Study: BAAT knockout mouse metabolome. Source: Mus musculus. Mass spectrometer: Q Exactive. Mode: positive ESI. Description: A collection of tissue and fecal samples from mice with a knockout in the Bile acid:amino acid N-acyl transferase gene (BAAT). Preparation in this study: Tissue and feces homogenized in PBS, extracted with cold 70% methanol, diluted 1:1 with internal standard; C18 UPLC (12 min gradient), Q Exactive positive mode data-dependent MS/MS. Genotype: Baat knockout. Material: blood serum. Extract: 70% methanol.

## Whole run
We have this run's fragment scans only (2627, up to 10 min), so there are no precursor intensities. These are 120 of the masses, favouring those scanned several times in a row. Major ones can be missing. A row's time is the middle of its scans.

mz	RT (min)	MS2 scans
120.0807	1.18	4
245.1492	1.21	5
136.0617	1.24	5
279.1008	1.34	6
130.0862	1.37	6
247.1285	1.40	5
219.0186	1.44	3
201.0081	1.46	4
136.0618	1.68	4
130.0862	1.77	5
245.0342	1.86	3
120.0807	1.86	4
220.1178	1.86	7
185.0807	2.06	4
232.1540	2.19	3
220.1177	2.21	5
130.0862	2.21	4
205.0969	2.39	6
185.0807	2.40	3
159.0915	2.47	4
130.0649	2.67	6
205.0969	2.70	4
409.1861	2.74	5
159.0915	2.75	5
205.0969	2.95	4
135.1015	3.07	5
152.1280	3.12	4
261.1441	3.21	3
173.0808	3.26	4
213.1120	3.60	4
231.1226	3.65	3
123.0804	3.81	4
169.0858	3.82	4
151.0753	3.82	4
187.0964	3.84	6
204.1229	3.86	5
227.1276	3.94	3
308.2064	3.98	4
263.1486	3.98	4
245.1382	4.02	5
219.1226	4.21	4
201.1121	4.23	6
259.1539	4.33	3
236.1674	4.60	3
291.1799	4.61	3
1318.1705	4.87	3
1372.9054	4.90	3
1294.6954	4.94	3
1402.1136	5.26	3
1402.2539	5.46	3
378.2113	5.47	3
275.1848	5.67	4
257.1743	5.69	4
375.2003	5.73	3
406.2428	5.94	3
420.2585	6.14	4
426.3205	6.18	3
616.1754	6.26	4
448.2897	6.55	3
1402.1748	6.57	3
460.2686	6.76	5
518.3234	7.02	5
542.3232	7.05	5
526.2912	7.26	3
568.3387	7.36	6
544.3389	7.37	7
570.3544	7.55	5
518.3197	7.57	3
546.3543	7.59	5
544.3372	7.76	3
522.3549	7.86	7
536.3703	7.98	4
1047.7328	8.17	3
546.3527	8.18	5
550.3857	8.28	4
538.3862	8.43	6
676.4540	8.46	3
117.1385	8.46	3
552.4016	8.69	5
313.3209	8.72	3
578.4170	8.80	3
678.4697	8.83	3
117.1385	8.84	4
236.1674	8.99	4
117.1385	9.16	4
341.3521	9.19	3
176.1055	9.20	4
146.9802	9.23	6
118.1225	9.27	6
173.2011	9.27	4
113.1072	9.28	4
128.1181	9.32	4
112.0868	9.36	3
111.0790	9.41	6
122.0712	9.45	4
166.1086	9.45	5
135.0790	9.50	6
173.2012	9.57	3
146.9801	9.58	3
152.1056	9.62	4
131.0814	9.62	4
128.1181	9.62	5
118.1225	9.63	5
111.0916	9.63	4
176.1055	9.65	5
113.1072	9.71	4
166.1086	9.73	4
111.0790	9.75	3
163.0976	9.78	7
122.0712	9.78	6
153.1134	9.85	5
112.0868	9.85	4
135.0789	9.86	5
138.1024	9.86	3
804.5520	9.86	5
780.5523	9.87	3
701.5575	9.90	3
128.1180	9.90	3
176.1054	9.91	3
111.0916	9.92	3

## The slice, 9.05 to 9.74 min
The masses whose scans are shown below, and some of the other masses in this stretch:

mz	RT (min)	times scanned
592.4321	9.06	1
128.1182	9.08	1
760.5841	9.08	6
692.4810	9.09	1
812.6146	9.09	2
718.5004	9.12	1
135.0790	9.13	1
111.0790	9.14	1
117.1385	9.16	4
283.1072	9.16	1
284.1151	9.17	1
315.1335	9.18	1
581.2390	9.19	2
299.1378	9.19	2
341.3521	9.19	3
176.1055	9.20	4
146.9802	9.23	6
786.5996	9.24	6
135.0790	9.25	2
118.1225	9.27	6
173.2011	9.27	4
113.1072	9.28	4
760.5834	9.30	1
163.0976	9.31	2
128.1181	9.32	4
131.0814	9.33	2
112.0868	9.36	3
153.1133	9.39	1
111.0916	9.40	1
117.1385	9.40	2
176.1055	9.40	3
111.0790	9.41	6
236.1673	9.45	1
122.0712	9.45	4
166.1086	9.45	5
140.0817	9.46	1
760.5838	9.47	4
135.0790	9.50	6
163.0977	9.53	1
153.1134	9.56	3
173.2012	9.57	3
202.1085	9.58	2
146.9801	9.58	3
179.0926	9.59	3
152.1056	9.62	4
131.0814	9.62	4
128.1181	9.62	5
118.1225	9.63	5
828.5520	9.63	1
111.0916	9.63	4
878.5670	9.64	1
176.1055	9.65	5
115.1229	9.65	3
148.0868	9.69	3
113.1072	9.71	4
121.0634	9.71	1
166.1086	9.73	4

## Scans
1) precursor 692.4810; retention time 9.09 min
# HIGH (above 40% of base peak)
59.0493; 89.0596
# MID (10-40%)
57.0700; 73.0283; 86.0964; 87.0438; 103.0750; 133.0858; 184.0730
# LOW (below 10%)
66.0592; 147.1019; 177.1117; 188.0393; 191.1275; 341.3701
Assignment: C32H70NO14+; most likely C32H66O14 as [M+NH4]+. No structure assigned. Confidence 0.71. Class: Organooxygen compounds.

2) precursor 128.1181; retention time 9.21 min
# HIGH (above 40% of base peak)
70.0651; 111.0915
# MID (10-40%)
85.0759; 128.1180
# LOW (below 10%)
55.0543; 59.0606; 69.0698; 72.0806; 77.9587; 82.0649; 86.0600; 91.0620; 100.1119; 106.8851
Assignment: C6H14N3+; most likely C6H13N3 as [M+H]+. No structure assigned. Confidence 0.90.
Structure candidates for C6H13N3 [M+H]+, most likely first:
- 2-(2-methyl-4,5-dihydroimidazol-1-yl)ethanamine, CC1=NCCN1CCN 0.23
- (2-methyl-1,4,5,6-tetrahydropyrimidin-6-yl)methanamine, CC1=NCCC(CN)N1 0.06
- 2,6-dimethyl-1,4,5,6-tetrahydropyrimidin-4-amine, CC1=NC(N)CC(C)N1 0.04
- other 0.67

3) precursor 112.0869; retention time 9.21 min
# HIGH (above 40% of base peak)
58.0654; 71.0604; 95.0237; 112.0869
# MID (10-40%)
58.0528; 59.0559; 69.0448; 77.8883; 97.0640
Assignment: Peaks explained: 71.0604 C3H7N2+, 58.0654 C3H8N+. Ion formula C5H10N3+; adduct and structure open. Confidence 0.99.

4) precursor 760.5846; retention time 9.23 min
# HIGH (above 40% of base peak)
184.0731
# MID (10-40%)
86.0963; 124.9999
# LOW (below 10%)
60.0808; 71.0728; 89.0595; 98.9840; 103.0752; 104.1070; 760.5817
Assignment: Fragments are those of a phosphatidylcholine. Mass fits PC 34:1, C42H82NO8P, as [M+H]+.

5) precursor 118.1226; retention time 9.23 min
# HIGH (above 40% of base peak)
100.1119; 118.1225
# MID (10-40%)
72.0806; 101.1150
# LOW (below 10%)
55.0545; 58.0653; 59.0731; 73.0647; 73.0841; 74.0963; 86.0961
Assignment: C6H16NO+; most likely C6H15NO as [M+H]+. No structure assigned. Confidence 0.99.
Structure candidates for C6H15NO [M+H]+, most likely first:
- N,N-Diethylethanolamine, CCN(CC)CCO 0.38
- 3-(ethylamino)butan-2-ol, CCNC(C)C(C)O 0.07
- other 0.55

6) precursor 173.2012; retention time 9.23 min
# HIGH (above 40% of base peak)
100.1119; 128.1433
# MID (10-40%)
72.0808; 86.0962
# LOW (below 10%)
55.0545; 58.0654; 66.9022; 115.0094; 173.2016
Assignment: Assigned product ions: 128.1433 C8H18N+, 100.1119 C6H14N+, 86.0962 C5H12N+, 72.0808 C4H10N+. C10H25N2+; most likely C10H24N2 as [M+H]+. No structure assigned. Confidence 0.98. Class: Organonitrogen compounds.
Structure candidates for C10H24N2 [M+H]+, most likely first:
- 1-N,1-N,3-N-triethylbutane-1,3-diamine, CCNC(C)CCN(CC)CC 0.14
- other 0.86

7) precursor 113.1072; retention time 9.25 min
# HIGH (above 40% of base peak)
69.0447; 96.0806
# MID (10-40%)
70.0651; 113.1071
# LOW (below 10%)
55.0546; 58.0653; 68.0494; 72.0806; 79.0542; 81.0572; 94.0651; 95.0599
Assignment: Fragments: 96.0806 C6H10N+, 70.0651 C4H8N+, 69.0447 C3H5N2+. C6H13N2+; most likely C6H12N2 as [M+H]+. No structure assigned. Confidence 0.98.
Structure candidates for C6H12N2 [M+H]+, most likely first:
- 2,4,5-trimethyl-2,3-dihydro-1H-imidazole, CC1=C(C)NC(C)N1 0.06
- 5,6-dimethyl-1,2,3,6-tetrahydropyrazine, CC1=NCCNC1C 0.06
- other 0.88

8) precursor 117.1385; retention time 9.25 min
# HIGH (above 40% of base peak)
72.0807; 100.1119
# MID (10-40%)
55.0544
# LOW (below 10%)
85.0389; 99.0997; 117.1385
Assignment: C6H17N2+; most likely C6H16N2 as [M+H]+. No structure assigned. Confidence 0.99. Class: Organonitrogen compounds.

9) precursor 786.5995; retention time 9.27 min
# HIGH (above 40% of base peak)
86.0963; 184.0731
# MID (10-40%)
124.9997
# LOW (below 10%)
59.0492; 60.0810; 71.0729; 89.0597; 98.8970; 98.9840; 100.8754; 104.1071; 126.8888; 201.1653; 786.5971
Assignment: Level 3: PC 36:2 | C44H84NO8P | [M+H]+. Only the total of carbons and double bonds is known.

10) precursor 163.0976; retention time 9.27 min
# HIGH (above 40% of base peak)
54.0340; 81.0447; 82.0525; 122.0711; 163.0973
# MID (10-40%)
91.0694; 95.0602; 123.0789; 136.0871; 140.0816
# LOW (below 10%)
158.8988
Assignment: Ion formula C8H11N4+; adduct and structure open. Confidence 1.00.

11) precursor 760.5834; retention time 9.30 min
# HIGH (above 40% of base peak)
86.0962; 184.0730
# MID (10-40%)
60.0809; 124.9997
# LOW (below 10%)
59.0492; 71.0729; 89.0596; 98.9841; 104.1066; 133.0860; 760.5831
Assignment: Fragment formulas: 184.0730 C5H15NO4P+, 124.9997 C2H6O4P+, 104.1066 C5H14NO+, 98.9841 H4O4P+, 86.0962 C5H12N+, 60.0809 C3H10N+. Lipid: PC 34:1 (C42H82NO8P, [M+H]+).

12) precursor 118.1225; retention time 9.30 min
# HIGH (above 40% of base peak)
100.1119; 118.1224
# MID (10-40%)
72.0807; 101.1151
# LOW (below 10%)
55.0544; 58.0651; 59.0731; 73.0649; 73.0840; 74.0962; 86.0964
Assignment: C6H16NO+; most likely C6H15NO as [M+H]+. No structure assigned. Confidence 0.99.
Structure candidates for C6H15NO [M+H]+, most likely first:
- N,N-Diethylethanolamine, CCN(CC)CCO 0.38
- 3-(ethylamino)butan-2-ol, CCNC(C)C(C)O 0.07
- other 0.55

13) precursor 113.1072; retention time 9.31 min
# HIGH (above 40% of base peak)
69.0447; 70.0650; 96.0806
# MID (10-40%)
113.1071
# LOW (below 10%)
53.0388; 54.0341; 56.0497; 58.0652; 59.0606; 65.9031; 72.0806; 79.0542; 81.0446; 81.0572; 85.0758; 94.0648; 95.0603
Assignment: Assigned product ions: 96.0806 C6H10N+, 70.0650 C4H8N+, 69.0447 C3H5N2+. C6H13N2+; most likely C6H12N2 as [M+H]+. No structure assigned. Confidence 0.99.
Structure candidates for C6H12N2 [M+H]+, most likely first:
- 2,4,5-trimethyl-2,3-dihydro-1H-imidazole, CC1=C(C)NC(C)N1 0.06
- 5,6-dimethyl-1,2,3,6-tetrahydropyrazine, CC1=NCCNC1C 0.06
- other 0.88

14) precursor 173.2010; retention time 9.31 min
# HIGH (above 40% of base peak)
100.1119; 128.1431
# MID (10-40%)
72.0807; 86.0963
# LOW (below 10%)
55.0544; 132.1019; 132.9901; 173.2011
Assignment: C10H25N2+; most likely C10H24N2 as [M+H]+. No structure assigned. Confidence 0.97. Class: Organonitrogen compounds.
Structure candidates for C10H24N2 [M+H]+, most likely first:
- 1-N,1-N,3-N-triethylbutane-1,3-diamine, CCNC(C)CCN(CC)CC 0.14
- other 0.86

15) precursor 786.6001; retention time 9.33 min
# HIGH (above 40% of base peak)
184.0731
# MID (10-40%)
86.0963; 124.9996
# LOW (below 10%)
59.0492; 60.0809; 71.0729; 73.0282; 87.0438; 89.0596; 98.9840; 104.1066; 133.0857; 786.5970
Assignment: Fragments: 184.0731 C5H15NO4P+, 124.9996 C2H6O4P+, 86.0963 C5H12N+, 60.0809 C3H10N+, 59.0492 C3H7O+. Level 3: PC 36:2 | C44H84NO8P | [M+H]+.

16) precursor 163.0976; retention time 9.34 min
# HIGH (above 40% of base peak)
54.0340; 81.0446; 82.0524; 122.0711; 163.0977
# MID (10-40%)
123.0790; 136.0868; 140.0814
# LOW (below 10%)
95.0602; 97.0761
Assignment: Ion formula C8H11N4+; adduct and structure open. Confidence 1.00.

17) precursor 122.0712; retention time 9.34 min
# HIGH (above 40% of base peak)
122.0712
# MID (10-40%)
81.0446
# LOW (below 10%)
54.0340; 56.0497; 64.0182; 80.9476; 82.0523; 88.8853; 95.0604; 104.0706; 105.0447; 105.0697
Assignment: Ion formula C6H8N3+; adduct and structure open. Confidence 1.00.

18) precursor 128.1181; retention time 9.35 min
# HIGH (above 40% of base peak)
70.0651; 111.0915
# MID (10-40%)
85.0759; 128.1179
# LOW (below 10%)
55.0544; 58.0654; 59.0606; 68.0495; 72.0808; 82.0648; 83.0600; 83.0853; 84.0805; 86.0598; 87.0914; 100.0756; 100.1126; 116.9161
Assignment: C6H14N3+; most likely C6H13N3 as [M+H]+. No structure assigned. Confidence 0.91.
Structure candidates for C6H13N3 [M+H]+, most likely first:
- 2-(2-methyl-4,5-dihydroimidazol-1-yl)ethanamine, CC1=NCCN1CCN 0.23
- (2-methyl-1,4,5,6-tetrahydropyrimidin-6-yl)methanamine, CC1=NCCC(CN)N1 0.06
- 2,6-dimethyl-1,4,5,6-tetrahydropyrimidin-4-amine, CC1=NC(N)CC(C)N1 0.04
- other 0.67

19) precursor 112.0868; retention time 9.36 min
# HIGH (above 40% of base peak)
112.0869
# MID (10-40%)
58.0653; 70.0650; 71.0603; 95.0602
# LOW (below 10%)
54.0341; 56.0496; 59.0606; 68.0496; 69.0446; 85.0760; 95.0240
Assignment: Ion formula C5H10N3+; adduct and structure open. Confidence 1.00.

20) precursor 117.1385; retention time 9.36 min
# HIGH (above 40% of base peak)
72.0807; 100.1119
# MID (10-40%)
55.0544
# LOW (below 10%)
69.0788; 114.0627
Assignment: C6H17N2+; most likely C6H16N2 as [M+H]+. No structure assigned. Confidence 0.99.

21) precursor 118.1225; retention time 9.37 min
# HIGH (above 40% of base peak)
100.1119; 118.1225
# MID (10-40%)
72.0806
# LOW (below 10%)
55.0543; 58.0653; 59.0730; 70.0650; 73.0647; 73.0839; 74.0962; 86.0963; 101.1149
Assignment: Fragments: 100.1119 C6H14N+, 72.0806 C4H10N+, 58.0653 C3H8N+, 55.0543 C4H7+. C6H16NO+; most likely C6H15NO as [M+H]+. No structure assigned. Confidence 0.99.
Structure candidates for C6H15NO [M+H]+, most likely first:
- N,N-Diethylethanolamine, CCN(CC)CCO 0.38
- 3-(ethylamino)butan-2-ol, CCNC(C)C(C)O 0.07
- other 0.55

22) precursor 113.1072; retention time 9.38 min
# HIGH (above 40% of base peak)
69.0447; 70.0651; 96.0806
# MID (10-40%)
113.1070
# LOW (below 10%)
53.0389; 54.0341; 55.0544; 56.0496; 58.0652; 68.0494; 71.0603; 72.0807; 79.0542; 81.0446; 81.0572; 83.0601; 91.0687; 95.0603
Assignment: C6H13N2+; most likely C6H12N2 as [M+H]+. No structure assigned. Confidence 0.99.
Structure candidates for C6H12N2 [M+H]+, most likely first:
- 2,4,5-trimethyl-2,3-dihydro-1H-imidazole, CC1=C(C)NC(C)N1 0.06
- 5,6-dimethyl-1,2,3,6-tetrahydropyrazine, CC1=NCCNC1C 0.06
- other 0.88

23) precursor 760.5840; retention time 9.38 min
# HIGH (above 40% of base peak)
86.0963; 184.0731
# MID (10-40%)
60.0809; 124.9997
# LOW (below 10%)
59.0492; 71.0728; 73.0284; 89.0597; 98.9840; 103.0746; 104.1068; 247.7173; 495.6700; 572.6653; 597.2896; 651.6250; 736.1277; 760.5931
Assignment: Assigned ions: 184.0731 C5H15NO4P+, 124.9997 C2H6O4P+, 86.0963 C5H12N+. Lipid: PC 34:1 (C42H82NO8P, [M+H]+).

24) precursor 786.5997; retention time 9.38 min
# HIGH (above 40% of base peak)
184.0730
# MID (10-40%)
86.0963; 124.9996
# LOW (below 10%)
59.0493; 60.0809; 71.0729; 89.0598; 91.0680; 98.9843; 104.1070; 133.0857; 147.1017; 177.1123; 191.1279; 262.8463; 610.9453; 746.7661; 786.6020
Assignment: PC 36:2, C44H84NO8P, [M+H]+; phosphatidylcholine by its class-specific fragments. Sum composition; the individual chains are not resolved.

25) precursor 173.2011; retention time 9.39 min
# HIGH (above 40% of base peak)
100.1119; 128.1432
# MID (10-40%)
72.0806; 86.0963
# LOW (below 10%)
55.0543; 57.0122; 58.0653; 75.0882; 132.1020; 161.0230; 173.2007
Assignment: C10H25N2+; most likely C10H24N2 as [M+H]+. No structure assigned. Confidence 0.97. Class: Organonitrogen compounds.
Structure candidates for C10H24N2 [M+H]+, most likely first:
- 1-N,1-N,3-N-triethylbutane-1,3-diamine, CCNC(C)CCN(CC)CC 0.14
- other 0.86

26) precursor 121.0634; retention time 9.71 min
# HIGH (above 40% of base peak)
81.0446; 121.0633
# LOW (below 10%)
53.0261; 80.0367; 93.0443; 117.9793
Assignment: By mass alone: 93.0443 C5H5N2+, 81.0446 C4H5N2+. No confident formula. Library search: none.

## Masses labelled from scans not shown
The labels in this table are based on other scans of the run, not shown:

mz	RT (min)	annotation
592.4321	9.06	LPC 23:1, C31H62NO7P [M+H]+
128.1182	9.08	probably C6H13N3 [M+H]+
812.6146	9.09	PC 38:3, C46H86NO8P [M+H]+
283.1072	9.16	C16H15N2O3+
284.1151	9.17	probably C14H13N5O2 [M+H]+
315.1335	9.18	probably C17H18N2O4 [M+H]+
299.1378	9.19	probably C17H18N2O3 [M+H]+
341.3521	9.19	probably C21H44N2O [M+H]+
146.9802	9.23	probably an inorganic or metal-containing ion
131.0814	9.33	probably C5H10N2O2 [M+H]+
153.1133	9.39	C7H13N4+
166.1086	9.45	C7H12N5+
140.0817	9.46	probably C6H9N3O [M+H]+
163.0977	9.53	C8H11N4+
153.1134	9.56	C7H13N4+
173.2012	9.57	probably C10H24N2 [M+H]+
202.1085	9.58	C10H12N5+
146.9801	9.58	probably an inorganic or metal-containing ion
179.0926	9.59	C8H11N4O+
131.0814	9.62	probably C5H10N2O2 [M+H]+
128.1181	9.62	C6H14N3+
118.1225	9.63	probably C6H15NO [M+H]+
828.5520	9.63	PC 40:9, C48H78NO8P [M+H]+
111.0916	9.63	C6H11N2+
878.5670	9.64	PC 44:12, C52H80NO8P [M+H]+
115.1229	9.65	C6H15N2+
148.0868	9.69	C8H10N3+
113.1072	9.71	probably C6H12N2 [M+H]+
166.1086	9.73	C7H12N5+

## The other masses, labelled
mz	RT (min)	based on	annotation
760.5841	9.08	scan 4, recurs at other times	PC 34:1, C42H82NO8P [M+H]+ (perhaps background, or a peak's tail)
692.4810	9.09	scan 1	probably C32H66O14 [M+NH4]+
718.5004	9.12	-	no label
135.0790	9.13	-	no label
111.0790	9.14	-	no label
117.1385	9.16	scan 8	probably C6H16N2 [M+H]+
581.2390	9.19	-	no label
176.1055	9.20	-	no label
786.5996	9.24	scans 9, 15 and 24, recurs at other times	PC 36:2, C44H84NO8P [M+H]+ (perhaps background, or a peak's tail)
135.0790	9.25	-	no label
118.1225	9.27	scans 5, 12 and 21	probably C6H15NO [M+H]+
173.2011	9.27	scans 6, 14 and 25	probably C10H24N2 [M+H]+
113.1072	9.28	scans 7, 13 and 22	probably C6H12N2 [M+H]+
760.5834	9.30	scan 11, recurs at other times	PC 34:1, C42H82NO8P [M+H]+ (perhaps background, or a peak's tail)
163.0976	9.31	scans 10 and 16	C8H11N4+
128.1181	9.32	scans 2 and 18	probably C6H13N3 [M+H]+
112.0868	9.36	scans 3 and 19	C5H10N3+
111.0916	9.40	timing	probably [M+H-NH3]+ of the molecule that gives 128.1181 (C6H13N3)
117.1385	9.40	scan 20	probably C6H16N2 [M+H]+
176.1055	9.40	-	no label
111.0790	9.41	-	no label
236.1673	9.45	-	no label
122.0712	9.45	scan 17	C6H8N3+
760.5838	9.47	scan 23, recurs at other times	PC 34:1, C42H82NO8P [M+H]+ (perhaps background, or a peak's tail)
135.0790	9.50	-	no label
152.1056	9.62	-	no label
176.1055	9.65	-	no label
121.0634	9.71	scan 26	no label

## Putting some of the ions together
- At 9.32 min, 2 masses probably come from one molecule, C6H13N3: 128.1181 [M+H]+ and 111.0916 [M+H-NH3]+.